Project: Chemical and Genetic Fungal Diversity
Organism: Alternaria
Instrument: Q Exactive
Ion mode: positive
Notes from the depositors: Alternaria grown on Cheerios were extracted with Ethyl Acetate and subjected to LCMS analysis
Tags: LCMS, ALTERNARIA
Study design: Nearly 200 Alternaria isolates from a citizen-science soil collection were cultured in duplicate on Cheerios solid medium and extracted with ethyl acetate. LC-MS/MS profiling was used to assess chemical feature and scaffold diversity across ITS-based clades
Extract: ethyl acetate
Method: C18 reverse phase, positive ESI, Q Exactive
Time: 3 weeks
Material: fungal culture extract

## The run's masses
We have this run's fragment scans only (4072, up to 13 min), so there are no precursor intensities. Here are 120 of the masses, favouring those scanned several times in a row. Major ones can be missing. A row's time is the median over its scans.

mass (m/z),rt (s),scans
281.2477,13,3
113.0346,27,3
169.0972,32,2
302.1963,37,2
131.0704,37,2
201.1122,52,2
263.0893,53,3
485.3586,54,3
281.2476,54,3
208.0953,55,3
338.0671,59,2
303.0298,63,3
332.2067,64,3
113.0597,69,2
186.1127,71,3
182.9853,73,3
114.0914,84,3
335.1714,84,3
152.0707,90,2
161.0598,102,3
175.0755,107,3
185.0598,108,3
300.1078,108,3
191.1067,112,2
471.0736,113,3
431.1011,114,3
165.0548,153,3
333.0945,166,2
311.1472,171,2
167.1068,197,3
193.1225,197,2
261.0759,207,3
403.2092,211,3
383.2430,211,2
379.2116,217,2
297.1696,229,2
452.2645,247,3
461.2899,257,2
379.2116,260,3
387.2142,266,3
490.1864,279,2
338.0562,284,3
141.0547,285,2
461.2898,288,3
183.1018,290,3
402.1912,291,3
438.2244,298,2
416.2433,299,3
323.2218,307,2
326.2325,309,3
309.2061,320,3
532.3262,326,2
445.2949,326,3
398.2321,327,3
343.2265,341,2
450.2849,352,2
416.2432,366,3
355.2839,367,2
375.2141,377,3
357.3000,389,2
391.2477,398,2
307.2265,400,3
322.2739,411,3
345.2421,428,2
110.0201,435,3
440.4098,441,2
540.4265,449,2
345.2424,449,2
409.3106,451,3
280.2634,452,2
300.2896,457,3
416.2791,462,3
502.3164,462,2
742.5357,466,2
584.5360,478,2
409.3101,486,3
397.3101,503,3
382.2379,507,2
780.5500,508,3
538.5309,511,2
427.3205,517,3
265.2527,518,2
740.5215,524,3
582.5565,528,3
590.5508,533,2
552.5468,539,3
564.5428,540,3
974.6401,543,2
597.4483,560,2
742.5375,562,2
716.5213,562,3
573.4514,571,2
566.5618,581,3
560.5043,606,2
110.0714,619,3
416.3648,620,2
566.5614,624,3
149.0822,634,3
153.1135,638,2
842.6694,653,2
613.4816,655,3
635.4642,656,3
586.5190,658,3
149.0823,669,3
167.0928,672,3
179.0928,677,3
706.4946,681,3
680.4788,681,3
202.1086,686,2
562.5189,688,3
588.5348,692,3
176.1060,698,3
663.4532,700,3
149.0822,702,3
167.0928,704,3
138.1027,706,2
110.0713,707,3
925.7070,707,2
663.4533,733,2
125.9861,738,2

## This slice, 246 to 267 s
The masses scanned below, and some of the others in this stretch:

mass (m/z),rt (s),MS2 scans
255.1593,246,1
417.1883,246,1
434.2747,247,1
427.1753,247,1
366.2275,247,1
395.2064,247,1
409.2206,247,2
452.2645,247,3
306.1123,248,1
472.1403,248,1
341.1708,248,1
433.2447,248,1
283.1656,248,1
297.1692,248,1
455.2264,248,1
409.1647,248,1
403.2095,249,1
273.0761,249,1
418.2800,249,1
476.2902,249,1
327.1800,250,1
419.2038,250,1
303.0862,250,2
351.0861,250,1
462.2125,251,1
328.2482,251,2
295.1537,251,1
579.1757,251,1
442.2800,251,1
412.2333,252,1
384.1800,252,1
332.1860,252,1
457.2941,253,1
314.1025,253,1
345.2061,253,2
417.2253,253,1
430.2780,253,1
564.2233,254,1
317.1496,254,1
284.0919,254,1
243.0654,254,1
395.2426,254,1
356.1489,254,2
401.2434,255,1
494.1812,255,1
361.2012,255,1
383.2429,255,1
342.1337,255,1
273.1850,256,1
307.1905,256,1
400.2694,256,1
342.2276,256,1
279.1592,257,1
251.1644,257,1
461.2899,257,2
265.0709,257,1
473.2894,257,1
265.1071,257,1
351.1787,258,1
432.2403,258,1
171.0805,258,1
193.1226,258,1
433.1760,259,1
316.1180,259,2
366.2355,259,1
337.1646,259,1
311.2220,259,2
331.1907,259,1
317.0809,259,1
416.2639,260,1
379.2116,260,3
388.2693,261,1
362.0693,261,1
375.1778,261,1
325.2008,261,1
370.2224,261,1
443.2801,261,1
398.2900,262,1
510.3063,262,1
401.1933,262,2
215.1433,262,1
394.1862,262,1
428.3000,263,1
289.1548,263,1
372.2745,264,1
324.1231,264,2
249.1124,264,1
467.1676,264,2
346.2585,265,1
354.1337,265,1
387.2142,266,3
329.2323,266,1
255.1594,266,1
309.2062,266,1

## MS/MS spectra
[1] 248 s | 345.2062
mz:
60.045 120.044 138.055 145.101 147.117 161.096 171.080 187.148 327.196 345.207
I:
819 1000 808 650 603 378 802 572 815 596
The ion is C21H29O4+.
Peaks: m/z 345.207 C21H29O4+ (precursor) | m/z 327.196 C21H27O3+ (H2O lost) | m/z 187.148 C14H19+ (C7H10O4 lost) | m/z 171.080 C12H11O+ (C9H18O3 lost) | m/z 161.096 C11H13O+ (C10H16O3 lost) | m/z 147.117 C11H15+ (C10H14O4 lost) | m/z 145.101 C11H13+

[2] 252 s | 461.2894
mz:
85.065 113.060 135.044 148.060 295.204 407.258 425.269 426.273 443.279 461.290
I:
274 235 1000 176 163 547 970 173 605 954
C27H41O6+; most likely C27H40O6 as [M+H]+. No structure assigned.
Peaks: m/z 461.290 C27H41O6+ (precursor) | m/z 443.279 C27H39O5+ (H2O lost) | m/z 425.269 C27H37O4+ (2 H2O lost) | m/z 407.258 C27H35O3+ (3 H2O lost) | m/z 135.044 C8H7O2+ | m/z 113.060 C6H9O2+ | m/z 85.065 C5H9O+

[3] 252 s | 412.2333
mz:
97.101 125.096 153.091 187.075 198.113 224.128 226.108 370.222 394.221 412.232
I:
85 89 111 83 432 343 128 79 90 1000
The ion is C21H34NO7+.
Peaks: m/z 412.232 C21H34NO7+ (precursor) | m/z 394.221 C21H32NO6+ (H2O lost) | m/z 370.222 C19H32NO6+ (C2H2O lost) | m/z 226.108 C11H16NO4+ (C10H18O3 lost) | m/z 224.128 C12H18NO3+ (C9H16O4 lost) | m/z 198.113 C10H16NO3+ | m/z 187.075 C12H11O2+ | m/z 153.091 C9H13O2+ | m/z 125.096 C8H13O+ | m/z 97.101 C7H13+

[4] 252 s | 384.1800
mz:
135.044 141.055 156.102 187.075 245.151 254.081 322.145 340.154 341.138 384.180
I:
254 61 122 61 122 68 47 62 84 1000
Low-mass fragments fit 156.102 C8H14NO2+, 141.055 C7H9O3+.

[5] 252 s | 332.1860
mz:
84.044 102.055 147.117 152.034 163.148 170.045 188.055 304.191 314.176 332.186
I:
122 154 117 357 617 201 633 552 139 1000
The ion is C19H26NO4+.
Peaks: m/z 332.186 C19H26NO4+ (precursor) | m/z 314.176 C19H24NO3+ (H2O lost) | m/z 304.191 C18H26NO3+ (CO lost) | m/z 170.045 C7H8NO4+ (C12H18 lost) | m/z 163.148 C12H19+ (C7H7NO4 lost) | m/z 152.034 C7H6NO3+ (C12H20O lost) | m/z 147.117 C11H15+ (C8H11NO4 lost) | m/z 102.055 C4H8NO2+ | m/z 84.044 C4H6NO+

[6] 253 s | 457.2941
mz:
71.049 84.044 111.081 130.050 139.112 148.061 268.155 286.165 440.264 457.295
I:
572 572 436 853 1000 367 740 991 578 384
The ion is C28H41O5+. This scan alone may not settle the call.
Peaks: m/z 457.295 C28H41O5+ (precursor) | m/z 139.112 C9H15O+ | m/z 111.081 C7H11O+ | m/z 71.049 C4H7O+

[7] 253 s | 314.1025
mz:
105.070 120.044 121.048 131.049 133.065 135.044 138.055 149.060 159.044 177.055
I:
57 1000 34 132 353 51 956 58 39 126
C17H16NO5+; most likely C17H15NO5 as [M+H]+. No structure assigned.
Peaks: m/z 177.055 C10H9O3+ (C7H7NO2 lost) | m/z 149.060 C9H9O2+ (C8H7NO3 lost) | m/z 138.055 C7H8NO2+ (C10H8O3 lost) | m/z 135.044 C8H7O2+ (C9H9NO3 lost) | m/z 133.065 C9H9O+ (C8H7NO4 lost) | m/z 131.049 C9H7O+ (C8H9NO4 lost) | m/z 120.044 C7H6NO+ (C10H10O4 lost) | m/z 105.070 C8H9+

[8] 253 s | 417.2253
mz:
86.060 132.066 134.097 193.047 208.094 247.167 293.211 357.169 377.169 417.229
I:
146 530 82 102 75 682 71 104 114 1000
Low-mass fragments fit 134.097 C9H12N+, 132.066 C5H10NO3+, 86.060 C4H8NO+.

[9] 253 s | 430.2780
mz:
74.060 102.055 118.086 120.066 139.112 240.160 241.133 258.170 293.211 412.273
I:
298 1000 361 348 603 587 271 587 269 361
Low-mass fragments fit 139.112 C9H15O+, 120.066 C4H10NO3+, 118.086 C5H12NO2+, 102.055 C4H8NO2+, 74.060 C3H8NO+.

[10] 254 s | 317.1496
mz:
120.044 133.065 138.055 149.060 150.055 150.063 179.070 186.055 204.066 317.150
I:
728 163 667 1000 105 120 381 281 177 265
C17H21N2O4+; most likely C17H20N2O4 as [M+H]+. No structure assigned. This scan alone may not settle the call.
Peaks: m/z 317.150 C17H21N2O4+ (precursor) | m/z 204.066 C11H10NO3+ (C6H11NO lost) | m/z 186.055 C11H8NO2+ (C6H13NO2 lost) | m/z 179.070 C10H11O3+ (C7H10N2O lost) | m/z 150.055 C8H8NO2+ (C9H13NO2 lost) | m/z 149.060 C9H9O2+ (C8H12N2O2 lost) | m/z 138.055 C7H8NO2+ (C10H13NO2 lost) | m/z 133.065 C9H9O+ (C8H12N2O3 lost) | m/z 120.044 C7H6NO+ (C10H15NO3 lost)

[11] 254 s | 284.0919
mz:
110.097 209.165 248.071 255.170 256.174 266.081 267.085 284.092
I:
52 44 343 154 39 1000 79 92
C16H14NO4+; most likely C16H13NO4 as [M+H]+. No structure assigned.
Peaks: m/z 284.092 C16H14NO4+ (precursor) | m/z 266.081 C16H12NO3+ (H2O lost) | m/z 248.071 C16H10NO2+ (2 H2O lost)

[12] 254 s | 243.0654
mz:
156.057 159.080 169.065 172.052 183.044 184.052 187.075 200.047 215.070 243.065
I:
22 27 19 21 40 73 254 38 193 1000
The ion is C14H11O4+.
Peaks: m/z 243.065 C14H11O4+ (precursor) | m/z 215.070 C13H11O3+ (CO lost) | m/z 200.047 C12H8O3+• | m/z 187.075 C12H11O2+ (C2O2 lost) | m/z 184.052 C12H8O2+• | m/z 183.044 C12H7O2+ (C2H4O2 lost) | m/z 169.065 C12H9O+ (C2H2O3 lost) | m/z 159.080 C11H11O+ (C3O3 lost)

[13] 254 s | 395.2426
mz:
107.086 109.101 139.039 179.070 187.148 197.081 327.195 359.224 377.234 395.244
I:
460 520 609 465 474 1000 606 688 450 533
C22H35O6+; most likely C22H34O6 as [M+H]+. No structure assigned. Class: Prenol lipids.
Peaks: m/z 395.244 C22H35O6+ (precursor) | m/z 327.195 C21H27O3+ | m/z 197.081 C10H13O4+ (C12H22O2 lost) | m/z 187.148 C14H19+ | m/z 179.070 C10H11O3+ | m/z 139.039 C7H7O3+ | m/z 109.101 C8H13+ | m/z 107.086 C8H11+

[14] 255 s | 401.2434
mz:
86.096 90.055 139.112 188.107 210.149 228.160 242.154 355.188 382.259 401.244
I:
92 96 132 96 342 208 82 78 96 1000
Best ion formula, uncertain: C23H33N2O4+.
Peaks: m/z 401.244 C23H33N2O4+ (precursor) | m/z 242.154 C16H20NO+ (C7H13NO3 lost) | m/z 228.160 C12H22NO3+ (C11H11NO lost) | m/z 210.149 C12H20NO2+ (C11H13NO2 lost) | m/z 188.107 C12H14NO+ | m/z 139.112 C9H15O+ | m/z 90.055 C3H8NO2+ | m/z 86.096 C5H12N+

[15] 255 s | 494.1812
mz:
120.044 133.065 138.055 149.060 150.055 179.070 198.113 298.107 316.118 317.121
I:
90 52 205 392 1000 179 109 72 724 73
Tentative formulas, best first: C27H28NO8+ 0.89. Assuming C27H28NO8+: fragments: 316.118 C17H18NO5+, 298.107 C17H16NO4+, 198.113 C10H16NO3+, 179.070 C10H11O3+, 150.055 C8H8NO2+, 149.060 C9H9O2+, 138.055 C7H8NO2+, 133.065 C9H9O+, 120.044 C7H6NO+.

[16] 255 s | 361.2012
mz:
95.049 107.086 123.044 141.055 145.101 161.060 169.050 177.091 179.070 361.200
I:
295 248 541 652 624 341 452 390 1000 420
The ion is C21H29O5+.
Peaks: m/z 361.200 C21H29O5+ (precursor) | m/z 179.070 C10H11O3+ (C11H18O2 lost) | m/z 177.091 C11H13O2+ (C10H16O3 lost) | m/z 169.050 C8H9O4+ (C13H20O lost) | m/z 161.060 C10H9O2+ | m/z 145.101 C11H13+ | m/z 141.055 C7H9O3+ | m/z 123.044 C7H7O2+ | m/z 107.086 C8H11+ | m/z 95.049 C6H7O+

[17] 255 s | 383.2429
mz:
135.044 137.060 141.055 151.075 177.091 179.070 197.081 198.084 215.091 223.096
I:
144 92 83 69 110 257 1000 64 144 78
The ion is C21H35O6+.
Peaks: m/z 223.096 C12H15O4+ (C9H20O2 lost) | m/z 215.091 C10H15O5+ (C11H20O lost) | m/z 197.081 C10H13O4+ (C11H22O2 lost) | m/z 179.070 C10H11O3+ | m/z 177.091 C11H13O2+ | m/z 151.075 C9H11O2+ | m/z 141.055 C7H9O3+ | m/z 137.060 C8H9O2+ | m/z 135.044 C8H7O2+

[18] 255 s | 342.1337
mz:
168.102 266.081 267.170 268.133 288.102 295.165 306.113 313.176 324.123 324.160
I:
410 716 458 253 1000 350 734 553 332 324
The ion is C19H20NO5+.
Peaks: m/z 324.123 C19H18NO4+ (H2O lost) | m/z 306.113 C19H16NO3+ (2 H2O lost) | m/z 288.102 C19H14NO2+ (3 H2O lost) | m/z 268.133 C17H18NO2+ (C2H2O3 lost) | m/z 266.081 C16H12NO3+ (C3H8O2 lost) | m/z 168.102 C9H14NO2+ (C10H6O3 lost)

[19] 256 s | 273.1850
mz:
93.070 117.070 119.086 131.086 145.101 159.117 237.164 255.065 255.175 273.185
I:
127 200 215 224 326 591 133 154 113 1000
The ion is C18H25O2+.
Peaks: m/z 273.185 C18H25O2+ (precursor) | m/z 255.175 C18H23O+ (H2O lost) | m/z 237.164 C18H21+ (2 H2O lost) | m/z 159.117 C12H15+ (C6H10O2 lost) | m/z 145.101 C11H13+ (C7H12O2 lost) | m/z 131.086 C10H11+ (C8H14O2 lost) | m/z 119.086 C9H11+ (C9H14O2 lost) | m/z 117.070 C9H9+ (C9H16O2 lost) | m/z 93.070 C7H9+ (C11H16O2 lost)

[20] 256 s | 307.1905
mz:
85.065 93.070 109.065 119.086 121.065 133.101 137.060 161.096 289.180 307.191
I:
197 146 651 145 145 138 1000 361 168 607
The ion is C18H27O4+.
Peaks: m/z 307.191 C18H27O4+ (precursor) | m/z 289.180 C18H25O3+ (H2O lost) | m/z 161.096 C11H13O+ (C7H14O3 lost) | m/z 137.060 C8H9O2+ (C10H18O2 lost) | m/z 133.101 C10H13+ (C8H14O4 lost) | m/z 121.065 C8H9O+ (C10H18O3 lost) | m/z 119.086 C9H11+ (C9H16O4 lost) | m/z 109.065 C7H9O+ (C11H18O3 lost) | m/z 93.070 C7H9+ | m/z 85.065 C5H9O+

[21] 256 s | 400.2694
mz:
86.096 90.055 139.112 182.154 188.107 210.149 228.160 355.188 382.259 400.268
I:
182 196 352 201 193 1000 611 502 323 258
C21H38NO6+; most likely C21H37NO6 as [M+H]+. No structure assigned.
Peaks: m/z 400.268 C21H38NO6+ (precursor) | m/z 382.259 C21H36NO5+ (H2O lost) | m/z 228.160 C12H22NO3+ (C9H16O3 lost) | m/z 210.149 C12H20NO2+ (C9H18O4 lost) | m/z 188.107 C12H14NO+ | m/z 182.154 C11H20NO+ | m/z 139.112 C9H15O+ | m/z 90.055 C3H8NO2+ | m/z 86.096 C5H12N+

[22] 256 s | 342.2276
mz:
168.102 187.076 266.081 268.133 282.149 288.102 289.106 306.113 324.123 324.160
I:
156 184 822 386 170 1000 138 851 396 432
The ion is C18H32NO5+. This scan alone may not settle the call. Much of the strong signal is not assigned to this ion.

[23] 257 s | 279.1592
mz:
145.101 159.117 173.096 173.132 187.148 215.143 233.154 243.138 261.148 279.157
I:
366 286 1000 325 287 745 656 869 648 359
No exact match. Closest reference: Damsin, C=C1C(=O)OC2C1CCC(C)C1CCC(=O)C12C ([M+H]+ 249.1485), shifted by +30.0106 (+CH2O). That gives C16H22O4 ([M+H]+). The scaffold is a hypothesis.
Peaks: m/z 279.157 C16H23O4+ (precursor) | m/z 261.148 C16H21O3+ (H2O lost) | m/z 243.138 C16H19O2+ (2 H2O lost) | m/z 233.154 C15H21O2+ (CH2O2 lost) | m/z 215.143 C15H19O+ (CH2O2 + H2O lost) | m/z 187.148 C14H19+ (C2H4O4 lost) | m/z 173.096 C12H13O+ (C4H10O3 lost) | m/z 159.117 C12H15+ (C4H8O4 lost) | m/z 145.101 C11H13+ (C5H10O4 lost)

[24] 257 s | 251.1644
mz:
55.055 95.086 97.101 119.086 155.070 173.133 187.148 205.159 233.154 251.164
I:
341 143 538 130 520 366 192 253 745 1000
C15H23O3+; most likely C15H22O3 as [M+H]+. No structure assigned.
Peaks: m/z 251.164 C15H23O3+ (precursor) | m/z 233.154 C15H21O2+ (H2O lost) | m/z 205.159 C14H21O+ (CH2O2 lost) | m/z 187.148 C14H19+ (CH2O2 + H2O lost) | m/z 173.133 C13H17+ (C2H6O3 lost) | m/z 155.070 C8H11O3+ (C7H12 lost) | m/z 119.086 C9H11+ (C6H12O3 lost) | m/z 97.101 C7H13+ (C8H10O3 lost) | m/z 95.086 C7H11+ (C8H12O3 lost) | m/z 55.055 C4H7+ (C11H16O3 lost)

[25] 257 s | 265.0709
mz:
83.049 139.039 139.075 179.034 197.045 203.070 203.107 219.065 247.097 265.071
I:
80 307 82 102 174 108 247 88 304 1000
C13H13O6+; most likely C13H12O6 as [M+H]+. No structure assigned.
Peaks: m/z 265.071 C13H13O6+ (precursor) | m/z 219.065 C12H11O4+ (CH2O2 lost) | m/z 203.070 C12H11O3+ (CH2O3 lost) | m/z 197.045 C9H9O5+ (C4H4O lost) | m/z 179.034 C9H7O4+ (C4H6O2 lost) | m/z 139.039 C7H7O3+ (C6H6O3 lost) | m/z 83.049 C5H7O+ (C8H6O5 lost)

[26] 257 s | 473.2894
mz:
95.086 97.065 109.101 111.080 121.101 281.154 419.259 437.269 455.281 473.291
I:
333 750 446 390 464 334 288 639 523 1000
Best ion formula, uncertain: C28H41O6+.
Peaks: m/z 473.291 C28H41O6+ (precursor) | m/z 455.281 C28H39O5+ (H2O lost) | m/z 437.269 C28H37O4+ (2 H2O lost) | m/z 419.259 C28H35O3+ (3 H2O lost) | m/z 281.154 C19H21O2+ (C9H20O4 lost) | m/z 111.080 C7H11O+ | m/z 109.101 C8H13+ | m/z 97.065 C6H9O+ | m/z 95.086 C7H11+

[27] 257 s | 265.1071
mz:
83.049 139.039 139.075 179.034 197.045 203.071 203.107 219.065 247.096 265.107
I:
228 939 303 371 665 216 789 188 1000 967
The ion is C14H17O5+.
Peaks: m/z 265.107 C14H17O5+ (precursor) | m/z 247.096 C14H15O4+ (H2O lost) | m/z 219.065 C12H11O4+ (C2H6O lost) | m/z 203.107 C13H15O2+ (CH2O3 lost) | m/z 203.071 C12H11O3+ (C2H6O2 lost) | m/z 197.045 C9H9O5+ (C5H8 lost) | m/z 179.034 C9H7O4+ (C5H10O lost) | m/z 139.075 C8H11O2+ (C6H6O3 lost) | m/z 139.039 C7H7O3+ (C7H10O2 lost) | m/z 83.049 C5H7O+ (C9H10O4 lost)

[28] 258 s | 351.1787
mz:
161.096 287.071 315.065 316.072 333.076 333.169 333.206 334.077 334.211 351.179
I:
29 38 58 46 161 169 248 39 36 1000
Best ion formula, uncertain: C19H27O6+. This scan alone may not settle the call.

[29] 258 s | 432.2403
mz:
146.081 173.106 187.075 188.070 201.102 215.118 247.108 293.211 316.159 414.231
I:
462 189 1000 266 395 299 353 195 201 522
Best ion formula, uncertain: C21H38NO6S+. This scan alone may not settle the call.
Peaks: m/z 414.231 C21H36NO5S+ (H2O lost) | m/z 293.211 C18H29O3+ (C3H9NO3S lost) | m/z 188.070 C11H10NO2+ | m/z 187.075 C12H11O2+ | m/z 146.081 C6H12NO3+

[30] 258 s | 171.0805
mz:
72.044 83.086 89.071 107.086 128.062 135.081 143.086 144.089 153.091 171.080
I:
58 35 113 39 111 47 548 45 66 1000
C12H11O+; most likely C12H10O as [M+H]+. No structure assigned.
Peaks: m/z 171.080 C12H11O+ (precursor) | m/z 143.086 C11H11+ (CO lost) | m/z 128.062 C10H8+•

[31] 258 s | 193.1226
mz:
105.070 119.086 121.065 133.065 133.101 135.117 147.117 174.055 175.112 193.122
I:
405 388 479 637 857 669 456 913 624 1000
The ion is C12H17O2+.
Peaks: m/z 193.122 C12H17O2+ (precursor) | m/z 175.112 C12H15O+ (H2O lost) | m/z 147.117 C11H15+ (CH2O2 lost) | m/z 135.117 C10H15+ (C2H2O2 lost) | m/z 133.101 C10H13+ (C2H4O2 lost) | m/z 133.065 C9H9O+ (C3H8O lost) | m/z 121.065 C8H9O+ (C4H8O lost) | m/z 119.086 C9H11+ (C3H6O2 lost) | m/z 105.070 C8H9+ (C4H8O2 lost)

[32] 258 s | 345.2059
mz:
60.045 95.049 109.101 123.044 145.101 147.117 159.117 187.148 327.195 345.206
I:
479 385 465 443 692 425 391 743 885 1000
The ion is C21H29O4+.
Peaks: m/z 345.206 C21H29O4+ (precursor) | m/z 327.195 C21H27O3+ (H2O lost) | m/z 187.148 C14H19+ (C7H10O4 lost) | m/z 159.117 C12H15+ (C9H14O4 lost) | m/z 147.117 C11H15+ (C10H14O4 lost) | m/z 145.101 C11H13+ | m/z 123.044 C7H7O2+ | m/z 109.101 C8H13+ | m/z 95.049 C6H7O+

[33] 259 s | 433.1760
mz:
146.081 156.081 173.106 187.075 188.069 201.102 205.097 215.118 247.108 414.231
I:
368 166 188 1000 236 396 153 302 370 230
Best ion formula, uncertain: C25H25N2O5+.
Ranked candidates for C25H24N2O5 [M+H]+: CCc1ccc2c(COC(=O)CCC(=O)N3CCC(c4ccccc4)=N3)cc(=O)oc2c1, p=0.14 | CC(=O)NC(Cc1c[nH]c2ccccc12)C(=O)OCc1cc(=O)oc2c(C)c(C)ccc12, p=0.03 | not listed, p=0.83
Peaks: m/z 247.108 C13H15N2O3+ (C12H10O2 lost) | m/z 215.118 C13H15N2O+ | m/z 205.097 C11H13N2O2+ | m/z 201.102 C12H13N2O+ | m/z 187.075 C12H11O2+ | m/z 173.106 C11H13N2+ | m/z 156.081 C11H10N+ | m/z 146.081 C6H12NO3+

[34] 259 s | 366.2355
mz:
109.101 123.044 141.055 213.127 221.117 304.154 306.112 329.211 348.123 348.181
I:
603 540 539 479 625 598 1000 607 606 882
C21H33O5+; most likely C21H32O5 as [M+H]+. No structure assigned. What was isolated is the M+1 isotope of that ion.

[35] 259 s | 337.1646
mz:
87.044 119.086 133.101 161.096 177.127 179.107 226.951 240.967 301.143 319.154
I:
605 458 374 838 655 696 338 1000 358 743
C18H25O6+; most likely C18H24O6 as [M+H]+. No structure assigned.
Ranked candidates for C18H24O6 [M+H]+: Dihydrotetrodecamycin, CC1OC(=O)C2=C1OC1C(O)C3(O)CCCCC3C(C)(C2=O)C1C, p=0.05 | CC(CCC(=O)O)C1=CCC2(C)OC3=C(CC12)C(=O)C(O)CC3O (in silico), p=0.03 | not listed, p=0.92
Peaks: m/z 319.154 C18H23O5+ (H2O lost) | m/z 301.143 C18H21O4+ (2 H2O lost) | m/z 179.107 C11H15O2+ (C7H10O4 lost) | m/z 177.127 C12H17O+ (C6H8O5 lost) | m/z 161.096 C11H13O+ (C7H12O5 lost) | m/z 133.101 C10H13+ | m/z 119.086 C9H11+ | m/z 87.044 C4H7O2+

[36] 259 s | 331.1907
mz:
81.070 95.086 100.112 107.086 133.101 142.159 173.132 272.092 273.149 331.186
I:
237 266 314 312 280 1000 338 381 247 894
Low-mass fragments fit 173.132 C13H17+, 142.159 C9H20N+, 133.101 C10H13+, 107.086 C8H11+, 100.112 C6H14N+, 95.086 C7H11+, 81.070 C6H9+.

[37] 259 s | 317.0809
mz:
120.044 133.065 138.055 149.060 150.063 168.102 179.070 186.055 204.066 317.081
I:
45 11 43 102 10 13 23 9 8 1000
Best ion formula, uncertain: C20H13O4+. May be an in-source fragment.

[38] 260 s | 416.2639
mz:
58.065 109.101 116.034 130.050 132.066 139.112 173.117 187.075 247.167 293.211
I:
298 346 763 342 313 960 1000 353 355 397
Best ion formula, uncertain: C21H38NO7+.
Peaks: m/z 293.211 C18H29O3+ (C3H9NO4 lost) | m/z 187.075 C12H11O2+ | m/z 173.117 C9H17O3+ | m/z 139.112 C9H15O+ | m/z 132.066 C5H10NO3+ | m/z 130.050 C5H8NO3+ | m/z 116.034 C4H6NO3+ | m/z 109.101 C8H13+ | m/z 58.065 C3H8N+

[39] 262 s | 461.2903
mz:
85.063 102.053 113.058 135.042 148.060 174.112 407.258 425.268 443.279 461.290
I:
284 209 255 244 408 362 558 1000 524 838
The ion is C27H41O6+. This scan alone may not settle the call.

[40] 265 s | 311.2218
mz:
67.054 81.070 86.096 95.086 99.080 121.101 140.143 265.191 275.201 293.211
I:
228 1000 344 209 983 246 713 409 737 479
Losses from the precursor: H2O to 293.211, 2 H2O to 275.201. Low-mass fragments fit 140.143 C9H18N+, 99.080 C6H11O+, 95.086 C7H11+, 86.096 C5H12N+, 81.070 C6H9+, 67.054 C5H7+. Commonly read as 86.096 (leucine or isoleucine immonium), though other structures fit.

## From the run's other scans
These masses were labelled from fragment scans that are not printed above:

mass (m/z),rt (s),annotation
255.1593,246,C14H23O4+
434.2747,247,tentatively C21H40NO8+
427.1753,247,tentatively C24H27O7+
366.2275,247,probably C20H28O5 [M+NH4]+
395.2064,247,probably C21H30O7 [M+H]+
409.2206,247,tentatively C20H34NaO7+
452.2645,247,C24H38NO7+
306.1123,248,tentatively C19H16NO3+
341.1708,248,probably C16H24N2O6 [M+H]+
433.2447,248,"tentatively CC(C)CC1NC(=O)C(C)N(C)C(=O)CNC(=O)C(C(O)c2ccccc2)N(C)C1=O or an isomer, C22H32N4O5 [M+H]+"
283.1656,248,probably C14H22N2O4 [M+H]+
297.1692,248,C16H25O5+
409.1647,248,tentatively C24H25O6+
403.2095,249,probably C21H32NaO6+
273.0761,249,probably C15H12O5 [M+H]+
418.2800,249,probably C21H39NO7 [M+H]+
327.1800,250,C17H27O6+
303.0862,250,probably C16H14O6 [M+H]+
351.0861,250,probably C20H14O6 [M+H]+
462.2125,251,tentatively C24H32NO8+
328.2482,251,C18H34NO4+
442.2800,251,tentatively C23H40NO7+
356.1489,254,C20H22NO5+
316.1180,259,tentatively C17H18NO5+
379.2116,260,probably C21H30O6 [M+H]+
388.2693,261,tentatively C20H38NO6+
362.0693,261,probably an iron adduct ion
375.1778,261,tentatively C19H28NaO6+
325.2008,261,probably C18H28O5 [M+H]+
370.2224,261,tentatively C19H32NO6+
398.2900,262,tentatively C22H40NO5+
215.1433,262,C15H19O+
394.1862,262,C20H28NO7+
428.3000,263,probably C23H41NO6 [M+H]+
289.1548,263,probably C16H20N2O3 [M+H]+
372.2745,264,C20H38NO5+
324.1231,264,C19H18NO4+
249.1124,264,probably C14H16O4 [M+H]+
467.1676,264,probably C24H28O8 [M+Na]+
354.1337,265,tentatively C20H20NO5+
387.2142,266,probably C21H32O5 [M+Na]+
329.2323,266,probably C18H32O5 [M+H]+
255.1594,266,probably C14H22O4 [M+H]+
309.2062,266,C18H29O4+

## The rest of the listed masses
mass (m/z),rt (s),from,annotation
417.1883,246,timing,probably [M+Na]+ of the molecule that gives 395.2064 (C21H30O7)
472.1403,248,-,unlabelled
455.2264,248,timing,probably [M+Na]+ of the molecule that gives 433.2447 (C22H32N4O5)
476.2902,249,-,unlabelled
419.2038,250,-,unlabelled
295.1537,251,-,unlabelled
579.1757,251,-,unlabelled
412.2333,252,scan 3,C21H34NO7+
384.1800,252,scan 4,unlabelled
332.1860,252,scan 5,C19H26NO4+
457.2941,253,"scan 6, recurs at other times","probably C28H41O5+ (perhaps background, or a peak's tail)"
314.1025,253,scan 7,probably C17H15NO5 [M+H]+
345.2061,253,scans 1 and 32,C21H29O4+
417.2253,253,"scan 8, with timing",probably [M+Na]+ of the molecule that gives 395.2426 (C22H34O6)
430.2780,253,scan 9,unlabelled
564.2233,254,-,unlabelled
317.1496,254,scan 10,probably C17H20N2O4 [M+H]+
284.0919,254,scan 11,probably C16H13NO4 [M+H]+
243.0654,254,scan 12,C14H11O4+
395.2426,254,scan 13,probably C22H34O6 [M+H]+
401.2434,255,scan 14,tentatively C23H33N2O4+
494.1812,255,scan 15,unlabelled
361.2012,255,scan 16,C21H29O5+
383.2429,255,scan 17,C21H35O6+
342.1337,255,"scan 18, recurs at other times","C19H20NO5+ (perhaps background, or a peak's tail)"
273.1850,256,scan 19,C18H25O2+
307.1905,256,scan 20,C18H27O4+
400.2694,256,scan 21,probably C21H37NO6 [M+H]+
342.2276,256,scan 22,probably C18H32NO5+ (the spectrum may be mixed)
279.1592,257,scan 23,probably C16H22O4 [M+H]+
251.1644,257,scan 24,probably C15H22O3 [M+H]+
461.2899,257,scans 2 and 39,probably C27H40O6 [M+H]+
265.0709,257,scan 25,probably C13H12O6 [M+H]+
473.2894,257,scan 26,tentatively C28H41O6+
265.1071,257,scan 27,C14H17O5+
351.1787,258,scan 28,tentatively C19H27O6+
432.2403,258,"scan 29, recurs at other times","tentatively C21H38NO6S+ (perhaps background, or a peak's tail)"
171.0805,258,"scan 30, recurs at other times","probably C12H10O [M+H]+ (perhaps background, or a peak's tail)"
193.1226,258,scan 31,C12H17O2+
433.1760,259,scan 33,tentatively C25H25N2O5+
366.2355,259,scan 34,perhaps an isotope peak of C21H33O5+
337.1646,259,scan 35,probably C18H24O6 [M+H]+
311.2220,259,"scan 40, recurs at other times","unlabelled (perhaps background, or a peak's tail)"
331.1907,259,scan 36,unlabelled
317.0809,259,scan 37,tentatively C20H13O4+
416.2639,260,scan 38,tentatively C21H38NO7+
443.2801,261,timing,probably [M+H-H2O]+ of the molecule that gives 461.2899 (C27H40O6)
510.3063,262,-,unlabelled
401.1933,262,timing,probably [M+Na]+ of the molecule that gives 379.2116 (C21H30O6)
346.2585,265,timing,probably [M+NH4]+ of the molecule that gives 329.2323 (C18H32O5)

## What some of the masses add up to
- At 247 s, 2 masses probably come from one molecule, C21H30O7: 395.2064 [M+H]+ and 417.1883 [M+Na]+.
- At 248 s, 2 masses probably come from one molecule, tentatively CC(C)CC1NC(=O)C(C)N(C)C(=O)CNC(=O)C(C(O)c2ccccc2)N(C)C1=O or an isomer (C22H32N4O5): 433.2447 [M+H]+ and 455.2264 [M+Na]+.
- At 254 s, 2 masses probably come from one molecule, C22H34O6: 395.2426 [M+H]+ and 417.2253 [M+Na]+.
- At 257 s, 2 masses probably come from one molecule, C27H40O6: 461.2899 [M+H]+ and 443.2801 [M+H-H2O]+.
- At 260 s, 2 masses probably come from one molecule, C21H30O6: 379.2116 [M+H]+ and 401.1933 [M+Na]+.
- At 266 s, 2 masses probably come from one molecule, C18H32O5: 329.2323 [M+H]+ and 346.2585 [M+NH4]+.